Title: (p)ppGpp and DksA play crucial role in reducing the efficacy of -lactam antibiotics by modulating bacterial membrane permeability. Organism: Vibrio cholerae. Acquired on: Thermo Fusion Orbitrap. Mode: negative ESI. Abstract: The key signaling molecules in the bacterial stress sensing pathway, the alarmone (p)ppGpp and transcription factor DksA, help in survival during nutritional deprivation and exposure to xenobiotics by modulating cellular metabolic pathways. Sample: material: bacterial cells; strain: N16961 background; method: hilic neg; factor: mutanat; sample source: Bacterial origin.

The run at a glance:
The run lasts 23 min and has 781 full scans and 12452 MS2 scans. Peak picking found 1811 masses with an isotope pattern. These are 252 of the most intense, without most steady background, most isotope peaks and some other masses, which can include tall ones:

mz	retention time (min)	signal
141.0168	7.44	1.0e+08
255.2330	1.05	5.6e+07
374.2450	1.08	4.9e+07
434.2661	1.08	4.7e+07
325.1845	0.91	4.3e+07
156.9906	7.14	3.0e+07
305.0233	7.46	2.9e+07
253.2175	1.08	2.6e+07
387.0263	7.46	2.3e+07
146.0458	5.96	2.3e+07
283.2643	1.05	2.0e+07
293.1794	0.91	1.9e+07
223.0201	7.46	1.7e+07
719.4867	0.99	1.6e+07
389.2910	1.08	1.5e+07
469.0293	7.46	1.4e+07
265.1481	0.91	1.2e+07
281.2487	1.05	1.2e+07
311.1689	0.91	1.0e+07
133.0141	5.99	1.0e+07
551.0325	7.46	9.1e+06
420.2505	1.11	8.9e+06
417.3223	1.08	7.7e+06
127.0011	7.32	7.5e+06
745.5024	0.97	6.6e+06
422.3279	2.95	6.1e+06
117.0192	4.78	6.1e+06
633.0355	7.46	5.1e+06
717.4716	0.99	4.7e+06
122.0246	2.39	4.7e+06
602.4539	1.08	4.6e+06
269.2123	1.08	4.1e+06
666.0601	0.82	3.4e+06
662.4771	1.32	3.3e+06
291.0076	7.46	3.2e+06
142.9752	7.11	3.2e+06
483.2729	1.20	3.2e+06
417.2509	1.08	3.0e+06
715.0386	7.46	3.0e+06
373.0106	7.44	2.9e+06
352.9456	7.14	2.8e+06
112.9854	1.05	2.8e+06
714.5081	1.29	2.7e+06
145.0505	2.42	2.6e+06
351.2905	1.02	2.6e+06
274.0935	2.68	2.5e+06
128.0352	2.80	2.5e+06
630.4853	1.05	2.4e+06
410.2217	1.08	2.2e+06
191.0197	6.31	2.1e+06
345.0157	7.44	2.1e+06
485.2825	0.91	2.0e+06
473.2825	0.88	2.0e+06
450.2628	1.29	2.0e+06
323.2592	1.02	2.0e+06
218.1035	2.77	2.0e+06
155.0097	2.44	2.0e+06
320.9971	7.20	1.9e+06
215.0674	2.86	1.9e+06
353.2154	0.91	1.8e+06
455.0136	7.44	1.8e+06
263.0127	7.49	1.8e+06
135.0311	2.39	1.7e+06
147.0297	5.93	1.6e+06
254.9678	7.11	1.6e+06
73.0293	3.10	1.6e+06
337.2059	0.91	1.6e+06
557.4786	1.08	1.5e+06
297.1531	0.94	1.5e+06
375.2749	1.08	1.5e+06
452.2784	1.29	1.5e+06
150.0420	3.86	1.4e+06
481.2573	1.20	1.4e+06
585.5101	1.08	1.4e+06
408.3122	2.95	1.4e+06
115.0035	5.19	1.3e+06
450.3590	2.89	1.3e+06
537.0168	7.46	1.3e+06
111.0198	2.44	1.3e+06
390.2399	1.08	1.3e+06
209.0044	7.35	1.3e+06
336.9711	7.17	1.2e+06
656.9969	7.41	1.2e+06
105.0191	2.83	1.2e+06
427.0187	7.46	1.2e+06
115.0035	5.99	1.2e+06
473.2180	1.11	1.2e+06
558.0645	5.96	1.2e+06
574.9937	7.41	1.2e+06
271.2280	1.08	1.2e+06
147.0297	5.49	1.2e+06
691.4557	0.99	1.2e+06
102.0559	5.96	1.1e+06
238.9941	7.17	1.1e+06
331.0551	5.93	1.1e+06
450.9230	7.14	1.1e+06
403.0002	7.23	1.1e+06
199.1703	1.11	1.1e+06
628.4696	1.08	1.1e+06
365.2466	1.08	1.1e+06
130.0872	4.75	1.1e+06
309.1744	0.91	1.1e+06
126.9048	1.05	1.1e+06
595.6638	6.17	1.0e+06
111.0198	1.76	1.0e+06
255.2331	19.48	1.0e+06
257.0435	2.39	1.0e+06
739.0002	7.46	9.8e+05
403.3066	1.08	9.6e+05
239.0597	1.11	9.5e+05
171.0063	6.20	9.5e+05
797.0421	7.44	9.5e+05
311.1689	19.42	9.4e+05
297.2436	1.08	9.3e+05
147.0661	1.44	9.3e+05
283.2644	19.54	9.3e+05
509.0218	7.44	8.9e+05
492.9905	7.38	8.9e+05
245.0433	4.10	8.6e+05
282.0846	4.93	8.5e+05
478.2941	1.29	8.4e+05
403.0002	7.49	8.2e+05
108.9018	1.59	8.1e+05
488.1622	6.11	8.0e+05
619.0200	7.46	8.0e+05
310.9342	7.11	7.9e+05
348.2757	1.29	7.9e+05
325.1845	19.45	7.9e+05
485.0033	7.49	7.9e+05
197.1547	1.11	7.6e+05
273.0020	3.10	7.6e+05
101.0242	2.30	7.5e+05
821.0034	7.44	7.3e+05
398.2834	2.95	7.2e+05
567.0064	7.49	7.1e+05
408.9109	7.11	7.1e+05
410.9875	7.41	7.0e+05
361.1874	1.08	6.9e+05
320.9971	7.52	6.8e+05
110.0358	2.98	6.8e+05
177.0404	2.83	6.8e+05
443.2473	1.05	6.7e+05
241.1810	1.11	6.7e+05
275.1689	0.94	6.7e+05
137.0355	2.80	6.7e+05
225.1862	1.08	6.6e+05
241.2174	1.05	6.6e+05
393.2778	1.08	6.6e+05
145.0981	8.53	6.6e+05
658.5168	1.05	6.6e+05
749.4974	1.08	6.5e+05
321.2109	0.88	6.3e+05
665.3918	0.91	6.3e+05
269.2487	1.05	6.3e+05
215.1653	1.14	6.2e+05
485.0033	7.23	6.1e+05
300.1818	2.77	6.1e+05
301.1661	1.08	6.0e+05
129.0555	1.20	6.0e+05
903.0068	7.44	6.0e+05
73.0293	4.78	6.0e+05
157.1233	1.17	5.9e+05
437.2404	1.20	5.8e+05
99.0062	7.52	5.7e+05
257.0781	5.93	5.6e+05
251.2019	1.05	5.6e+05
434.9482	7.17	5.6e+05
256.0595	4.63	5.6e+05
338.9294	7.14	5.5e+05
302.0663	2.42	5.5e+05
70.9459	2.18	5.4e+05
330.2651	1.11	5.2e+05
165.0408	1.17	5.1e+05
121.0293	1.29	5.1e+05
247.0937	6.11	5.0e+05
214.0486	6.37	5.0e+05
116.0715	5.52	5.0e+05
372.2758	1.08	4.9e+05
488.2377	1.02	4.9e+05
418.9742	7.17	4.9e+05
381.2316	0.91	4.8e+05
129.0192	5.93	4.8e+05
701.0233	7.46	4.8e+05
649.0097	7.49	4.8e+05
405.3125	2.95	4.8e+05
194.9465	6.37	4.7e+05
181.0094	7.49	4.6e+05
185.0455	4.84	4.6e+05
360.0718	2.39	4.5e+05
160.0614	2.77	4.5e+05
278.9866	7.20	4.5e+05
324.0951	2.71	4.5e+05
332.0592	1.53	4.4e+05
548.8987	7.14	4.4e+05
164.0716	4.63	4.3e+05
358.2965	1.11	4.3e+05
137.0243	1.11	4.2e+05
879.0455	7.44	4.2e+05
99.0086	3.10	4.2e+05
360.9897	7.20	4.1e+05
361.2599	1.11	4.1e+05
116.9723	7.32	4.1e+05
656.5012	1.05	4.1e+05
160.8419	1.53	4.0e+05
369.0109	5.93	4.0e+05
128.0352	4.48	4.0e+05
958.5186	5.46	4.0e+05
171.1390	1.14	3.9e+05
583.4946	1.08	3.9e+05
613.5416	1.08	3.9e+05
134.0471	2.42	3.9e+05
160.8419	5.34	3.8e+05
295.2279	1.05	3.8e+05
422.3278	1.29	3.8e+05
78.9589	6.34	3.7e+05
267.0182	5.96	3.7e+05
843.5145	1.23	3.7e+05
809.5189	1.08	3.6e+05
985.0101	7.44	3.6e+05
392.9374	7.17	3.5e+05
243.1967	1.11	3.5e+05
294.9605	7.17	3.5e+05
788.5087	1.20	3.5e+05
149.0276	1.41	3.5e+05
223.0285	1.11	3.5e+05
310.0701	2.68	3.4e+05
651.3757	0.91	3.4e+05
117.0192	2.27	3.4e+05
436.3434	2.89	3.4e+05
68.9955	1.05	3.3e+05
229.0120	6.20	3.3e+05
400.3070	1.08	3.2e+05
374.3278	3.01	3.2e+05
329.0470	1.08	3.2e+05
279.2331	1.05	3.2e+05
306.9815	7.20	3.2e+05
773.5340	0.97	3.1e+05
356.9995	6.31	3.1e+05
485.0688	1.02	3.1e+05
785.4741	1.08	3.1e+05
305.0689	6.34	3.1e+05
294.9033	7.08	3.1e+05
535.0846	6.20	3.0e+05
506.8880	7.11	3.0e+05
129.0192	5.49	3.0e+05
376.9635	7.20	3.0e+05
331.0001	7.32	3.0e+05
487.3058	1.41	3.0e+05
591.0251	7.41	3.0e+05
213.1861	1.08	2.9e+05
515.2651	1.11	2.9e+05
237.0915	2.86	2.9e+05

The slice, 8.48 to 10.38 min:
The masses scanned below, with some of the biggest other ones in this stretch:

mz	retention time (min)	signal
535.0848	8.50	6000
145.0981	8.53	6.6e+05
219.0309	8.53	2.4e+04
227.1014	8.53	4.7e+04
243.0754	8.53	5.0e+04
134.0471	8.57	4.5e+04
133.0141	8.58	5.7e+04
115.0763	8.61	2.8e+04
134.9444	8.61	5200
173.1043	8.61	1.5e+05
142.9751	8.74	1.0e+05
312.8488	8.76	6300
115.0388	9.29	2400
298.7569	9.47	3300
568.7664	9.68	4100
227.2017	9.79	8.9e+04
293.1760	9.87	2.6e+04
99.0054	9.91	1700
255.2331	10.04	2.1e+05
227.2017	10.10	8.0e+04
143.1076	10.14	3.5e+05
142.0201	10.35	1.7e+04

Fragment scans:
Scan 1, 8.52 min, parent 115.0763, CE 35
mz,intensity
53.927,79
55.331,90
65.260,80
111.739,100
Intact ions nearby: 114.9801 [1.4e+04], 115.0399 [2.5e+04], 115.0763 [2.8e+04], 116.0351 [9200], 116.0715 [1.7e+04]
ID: Composition C6H11O2-; not identified further. This scan alone may not settle the call. Much of the strong signal is not assigned to this ion. The spectrum may be mixed.

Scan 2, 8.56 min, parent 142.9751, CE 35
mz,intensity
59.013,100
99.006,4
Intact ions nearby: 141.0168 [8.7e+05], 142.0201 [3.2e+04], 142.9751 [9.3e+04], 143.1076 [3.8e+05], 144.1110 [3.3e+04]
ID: Ion formula probably C2H4ClO5-. Another ion of the same compound would help confirm this. Confidence 0.58. The spectrum may be mixed.

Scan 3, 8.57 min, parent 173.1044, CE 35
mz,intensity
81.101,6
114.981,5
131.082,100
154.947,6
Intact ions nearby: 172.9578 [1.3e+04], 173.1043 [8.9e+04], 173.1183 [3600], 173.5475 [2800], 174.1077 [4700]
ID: C6H13N4O2-; most likely C6H14N4O2 as [M-H]-. No structure assigned. This scan alone may not settle the call. Confidence 0.90.
Chance of each structure for C6H14N4O2 [M-H]-: Arginine, NC(N)=NCCCC(N)C(=O)O (14%) | other (86%)
Assigned peaks: 131.082: C5H11N2O2- (loss of CH2N2)

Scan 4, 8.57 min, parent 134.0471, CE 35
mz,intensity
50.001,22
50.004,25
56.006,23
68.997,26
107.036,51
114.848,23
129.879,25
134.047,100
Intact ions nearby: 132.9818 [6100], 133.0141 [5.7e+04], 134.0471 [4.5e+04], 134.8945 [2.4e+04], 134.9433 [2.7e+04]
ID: Ion formula probably C5H4N5-.

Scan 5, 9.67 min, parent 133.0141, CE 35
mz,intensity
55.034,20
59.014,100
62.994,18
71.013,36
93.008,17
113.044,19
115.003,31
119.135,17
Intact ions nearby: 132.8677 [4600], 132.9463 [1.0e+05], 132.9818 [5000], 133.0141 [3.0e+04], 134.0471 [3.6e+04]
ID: Composition C4H5O5-; not identified further. Confidence 1.00.
Assigned peaks: 59.014: C2H3O2- (loss of C2H2O3) | 71.013: C3H3O2- (loss of CH2O3) | 115.003: C4H3O4- (loss of H2O)

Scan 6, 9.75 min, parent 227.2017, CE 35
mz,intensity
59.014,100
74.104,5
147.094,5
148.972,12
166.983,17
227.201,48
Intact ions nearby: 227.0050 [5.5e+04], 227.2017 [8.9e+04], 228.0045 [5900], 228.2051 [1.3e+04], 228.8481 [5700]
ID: C14H27O2-; most likely C14H28O2 as [M-H]-. No structure assigned. Confidence 0.94. Likely class: Fatty Acyls.
Chance of each structure for C14H28O2 [M-H]-: Dodecyl acetate, CCCCCCCCCCCCOC(C)=O (11%) | Myristic acid, CCCCCCCCCCCCCC(=O)O (10%) | other (79%)
Assigned peaks: 59.014: C2H3O2- (loss of C12H24) | 227.201: precursor

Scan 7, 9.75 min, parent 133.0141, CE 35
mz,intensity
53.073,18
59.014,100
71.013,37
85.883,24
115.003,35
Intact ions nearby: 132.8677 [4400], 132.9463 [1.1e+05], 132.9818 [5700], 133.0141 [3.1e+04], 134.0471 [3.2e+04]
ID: Composition C4H5O5-; not identified further. Confidence 0.96.
Assigned peaks: 59.014: C2H3O2- (loss of C2H2O3) | 71.013: C3H3O2- (loss of CH2O3) | 115.003: C4H3O4- (loss of H2O)

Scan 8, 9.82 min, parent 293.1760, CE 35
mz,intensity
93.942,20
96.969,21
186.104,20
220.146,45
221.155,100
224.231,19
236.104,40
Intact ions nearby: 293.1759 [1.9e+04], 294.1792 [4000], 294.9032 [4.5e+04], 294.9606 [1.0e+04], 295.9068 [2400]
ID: Composition C17H25O4-; not identified further. Confidence 1.00.
Assigned peaks: 186.104: C13H14O-• | 220.146: C14H20O2-• | 221.155: C14H21O2- (loss of C3H4O2) | 236.104: C13H16O4-•

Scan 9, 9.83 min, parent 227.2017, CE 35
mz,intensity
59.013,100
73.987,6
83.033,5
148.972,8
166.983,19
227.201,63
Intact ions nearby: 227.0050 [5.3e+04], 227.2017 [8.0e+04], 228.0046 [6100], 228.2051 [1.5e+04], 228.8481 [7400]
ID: C14H27O2-; most likely C14H28O2 as [M-H]-. No structure assigned. Confidence 0.94. Likely class: Fatty Acyls.
Chance of each structure for C14H28O2 [M-H]-: Dodecyl acetate, CCCCCCCCCCCCOC(C)=O (11%) | Myristic acid, CCCCCCCCCCCCCC(=O)O (10%) | other (79%)
Assigned peaks: 59.013: C2H3O2- (loss of C12H24) | 227.201: precursor

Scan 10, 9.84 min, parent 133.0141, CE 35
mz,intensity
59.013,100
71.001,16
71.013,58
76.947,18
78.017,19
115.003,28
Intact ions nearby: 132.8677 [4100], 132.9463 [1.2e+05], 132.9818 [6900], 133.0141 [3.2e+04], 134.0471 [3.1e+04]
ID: Composition C4H5O5-; not identified further. Confidence 1.00.
Assigned peaks: 59.013: C2H3O2- (loss of C2H2O3) | 71.013: C3H3O2- (loss of CH2O3) | 115.003: C4H3O4- (loss of H2O)

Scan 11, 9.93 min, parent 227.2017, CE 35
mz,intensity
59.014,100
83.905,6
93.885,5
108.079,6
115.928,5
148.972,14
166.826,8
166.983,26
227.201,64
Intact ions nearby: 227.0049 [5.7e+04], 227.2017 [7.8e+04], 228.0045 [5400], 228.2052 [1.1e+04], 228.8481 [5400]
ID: C14H27O2-; most likely C14H28O2 as [M-H]-. No structure assigned. Confidence 0.93. Likely class: Fatty Acyls.
Chance of each structure for C14H28O2 [M-H]-: Dodecyl acetate, CCCCCCCCCCCCOC(C)=O (11%) | Myristic acid, CCCCCCCCCCCCCC(=O)O (10%) | other (79%)
Assigned peaks: 59.014: C2H3O2- (loss of C12H24) | 227.201: precursor

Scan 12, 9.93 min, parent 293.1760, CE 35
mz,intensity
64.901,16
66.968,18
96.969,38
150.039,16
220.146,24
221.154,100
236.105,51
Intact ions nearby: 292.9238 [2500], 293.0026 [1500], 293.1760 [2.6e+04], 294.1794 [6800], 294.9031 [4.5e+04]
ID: Composition C17H25O4-; not identified further. Confidence 1.00.
Assigned peaks: 220.146: C14H20O2-• | 221.154: C14H21O2- (loss of C3H4O2) | 236.105: C13H16O4-•

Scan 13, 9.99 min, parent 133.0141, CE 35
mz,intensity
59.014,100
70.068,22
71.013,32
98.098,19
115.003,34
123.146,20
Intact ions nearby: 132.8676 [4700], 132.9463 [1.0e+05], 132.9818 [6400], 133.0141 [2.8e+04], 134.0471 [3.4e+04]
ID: Composition C4H5O5-; not identified further. Confidence 1.00.
Assigned peaks: 59.014: C2H3O2- (loss of C2H2O3) | 71.013: C3H3O2- (loss of CH2O3) | 115.003: C4H3O4- (loss of H2O)

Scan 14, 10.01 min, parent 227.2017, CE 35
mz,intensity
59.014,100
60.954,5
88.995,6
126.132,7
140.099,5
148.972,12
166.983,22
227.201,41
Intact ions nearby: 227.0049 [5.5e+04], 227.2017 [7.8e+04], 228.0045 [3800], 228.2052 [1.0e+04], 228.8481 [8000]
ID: C14H27O2-; most likely C14H28O2 as [M-H]-. No structure assigned. Confidence 0.93. Likely class: Fatty Acyls.
Chance of each structure for C14H28O2 [M-H]-: Dodecyl acetate, CCCCCCCCCCCCOC(C)=O (11%) | Myristic acid, CCCCCCCCCCCCCC(=O)O (10%) | other (79%)
Assigned peaks: 59.014: C2H3O2- (loss of C12H24) | 227.201: precursor

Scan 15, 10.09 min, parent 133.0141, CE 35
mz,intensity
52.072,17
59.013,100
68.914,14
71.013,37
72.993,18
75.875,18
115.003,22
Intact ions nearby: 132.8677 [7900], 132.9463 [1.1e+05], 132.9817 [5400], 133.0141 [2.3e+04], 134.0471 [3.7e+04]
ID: Composition C4H5O5-; not identified further. Confidence 1.00.
Assigned peaks: 59.013: C2H3O2- (loss of C2H2O3) | 71.013: C3H3O2- (loss of CH2O3) | 72.993: C2HO3- (loss of C2H4O2) | 115.003: C4H3O4- (loss of H2O)

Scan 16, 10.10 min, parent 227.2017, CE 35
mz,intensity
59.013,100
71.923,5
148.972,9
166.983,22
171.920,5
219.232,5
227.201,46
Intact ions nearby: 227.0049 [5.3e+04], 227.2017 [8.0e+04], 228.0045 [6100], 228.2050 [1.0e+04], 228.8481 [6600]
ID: C14H27O2-; most likely C14H28O2 as [M-H]-. No structure assigned. Confidence 0.94. Likely class: Fatty Acyls.
Chance of each structure for C14H28O2 [M-H]-: Dodecyl acetate, CCCCCCCCCCCCOC(C)=O (11%) | Myristic acid, CCCCCCCCCCCCCC(=O)O (10%) | other (79%)
Assigned peaks: 59.013: C2H3O2- (loss of C12H24) | 227.201: precursor

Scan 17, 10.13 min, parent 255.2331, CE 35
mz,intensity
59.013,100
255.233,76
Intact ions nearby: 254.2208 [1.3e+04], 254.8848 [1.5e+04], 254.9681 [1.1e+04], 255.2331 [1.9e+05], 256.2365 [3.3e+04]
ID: C16H31O2-; most likely C16H32O2 as [M-H]-. No structure assigned. Confidence 0.95.
Chance of each structure for C16H32O2 [M-H]-: Tetradecyl acetate, CCCCCCCCCCCCCCOC(C)=O (12%) | other (88%)
Assigned peaks: 59.013: C2H3O2- (loss of C14H28) | 255.233: precursor

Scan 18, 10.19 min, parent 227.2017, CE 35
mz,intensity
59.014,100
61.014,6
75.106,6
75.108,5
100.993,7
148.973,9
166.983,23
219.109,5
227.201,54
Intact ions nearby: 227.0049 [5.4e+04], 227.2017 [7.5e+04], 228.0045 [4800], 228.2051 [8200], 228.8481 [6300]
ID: C14H27O2-; most likely C14H28O2 as [M-H]-. No structure assigned. Confidence 0.93. Likely class: Fatty Acyls.
Chance of each structure for C14H28O2 [M-H]-: Dodecyl acetate, CCCCCCCCCCCCOC(C)=O (11%) | Myristic acid, CCCCCCCCCCCCCC(=O)O (10%) | other (79%)
Assigned peaks: 59.014: C2H3O2- (loss of C12H24) | 227.201: precursor

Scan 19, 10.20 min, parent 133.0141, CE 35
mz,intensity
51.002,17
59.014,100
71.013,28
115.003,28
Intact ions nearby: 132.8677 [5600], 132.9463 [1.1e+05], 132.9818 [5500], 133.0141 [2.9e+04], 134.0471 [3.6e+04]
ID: Composition C4H5O5-; not identified further. Confidence 1.00.
Assigned peaks: 59.014: C2H3O2- (loss of C2H2O3) | 71.013: C3H3O2- (loss of CH2O3) | 115.003: C4H3O4- (loss of H2O)

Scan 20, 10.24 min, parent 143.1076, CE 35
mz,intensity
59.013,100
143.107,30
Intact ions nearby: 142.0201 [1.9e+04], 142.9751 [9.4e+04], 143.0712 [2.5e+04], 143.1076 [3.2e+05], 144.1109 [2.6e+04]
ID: C8H15O2-; most likely C8H16O2 as [M-H]-. No structure assigned. Confidence 0.93.
Chance of each structure for C8H16O2 [M-H]-: Hexyl acetate, CCCCCCOC(C)=O (23%) | other (77%)
Assigned peaks: 59.013: C2H3O2- (loss of C6H12) | 143.107: precursor

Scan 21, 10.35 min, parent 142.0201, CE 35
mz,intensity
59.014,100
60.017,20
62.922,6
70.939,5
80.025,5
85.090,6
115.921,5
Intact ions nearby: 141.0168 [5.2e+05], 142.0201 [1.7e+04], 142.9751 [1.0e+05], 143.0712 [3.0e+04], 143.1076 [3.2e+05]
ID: Unknown.

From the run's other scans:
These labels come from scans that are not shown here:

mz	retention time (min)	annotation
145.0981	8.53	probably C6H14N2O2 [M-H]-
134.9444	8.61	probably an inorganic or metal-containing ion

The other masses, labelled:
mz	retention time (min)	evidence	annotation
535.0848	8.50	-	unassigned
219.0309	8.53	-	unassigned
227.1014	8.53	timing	probably [M-H+CH3COONa]- of the molecule that gives 145.0981 (C6H14N2O2)
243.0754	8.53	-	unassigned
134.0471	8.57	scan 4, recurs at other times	tentatively C5H4N5- (perhaps background, or a peak's tail)
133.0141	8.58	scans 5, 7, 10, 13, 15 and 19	C4H5O5-
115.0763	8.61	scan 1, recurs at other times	probably C6H11O2- (the spectrum may be mixed) (perhaps background, or a peak's tail)
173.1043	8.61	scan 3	probably C6H14N4O2 [M-H]-
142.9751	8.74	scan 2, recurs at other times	tentatively C2H4ClO5- (the spectrum may be mixed) (perhaps background, or a peak's tail)
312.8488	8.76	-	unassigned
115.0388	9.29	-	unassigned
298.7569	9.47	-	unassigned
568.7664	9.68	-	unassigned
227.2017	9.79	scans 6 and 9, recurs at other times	probably C14H28O2 [M-H]- (perhaps background, or a peak's tail)
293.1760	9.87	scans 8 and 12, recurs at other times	C17H25O4- (perhaps background, or a peak's tail)
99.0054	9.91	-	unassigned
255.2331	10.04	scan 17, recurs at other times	probably C16H32O2 [M-H]- (perhaps background, or a peak's tail)
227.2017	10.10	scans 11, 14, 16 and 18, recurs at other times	probably C14H28O2 [M-H]- (perhaps background, or a peak's tail)
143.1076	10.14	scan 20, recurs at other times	probably C8H16O2 [M-H]- (perhaps background, or a peak's tail)
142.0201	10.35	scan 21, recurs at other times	unassigned (perhaps background, or a peak's tail)

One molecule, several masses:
- At 8.53 min, 2 masses probably come from one molecule, C6H14N2O2: 145.0981 [M-H]- and 227.1014 [M-H+CH3COONa]-.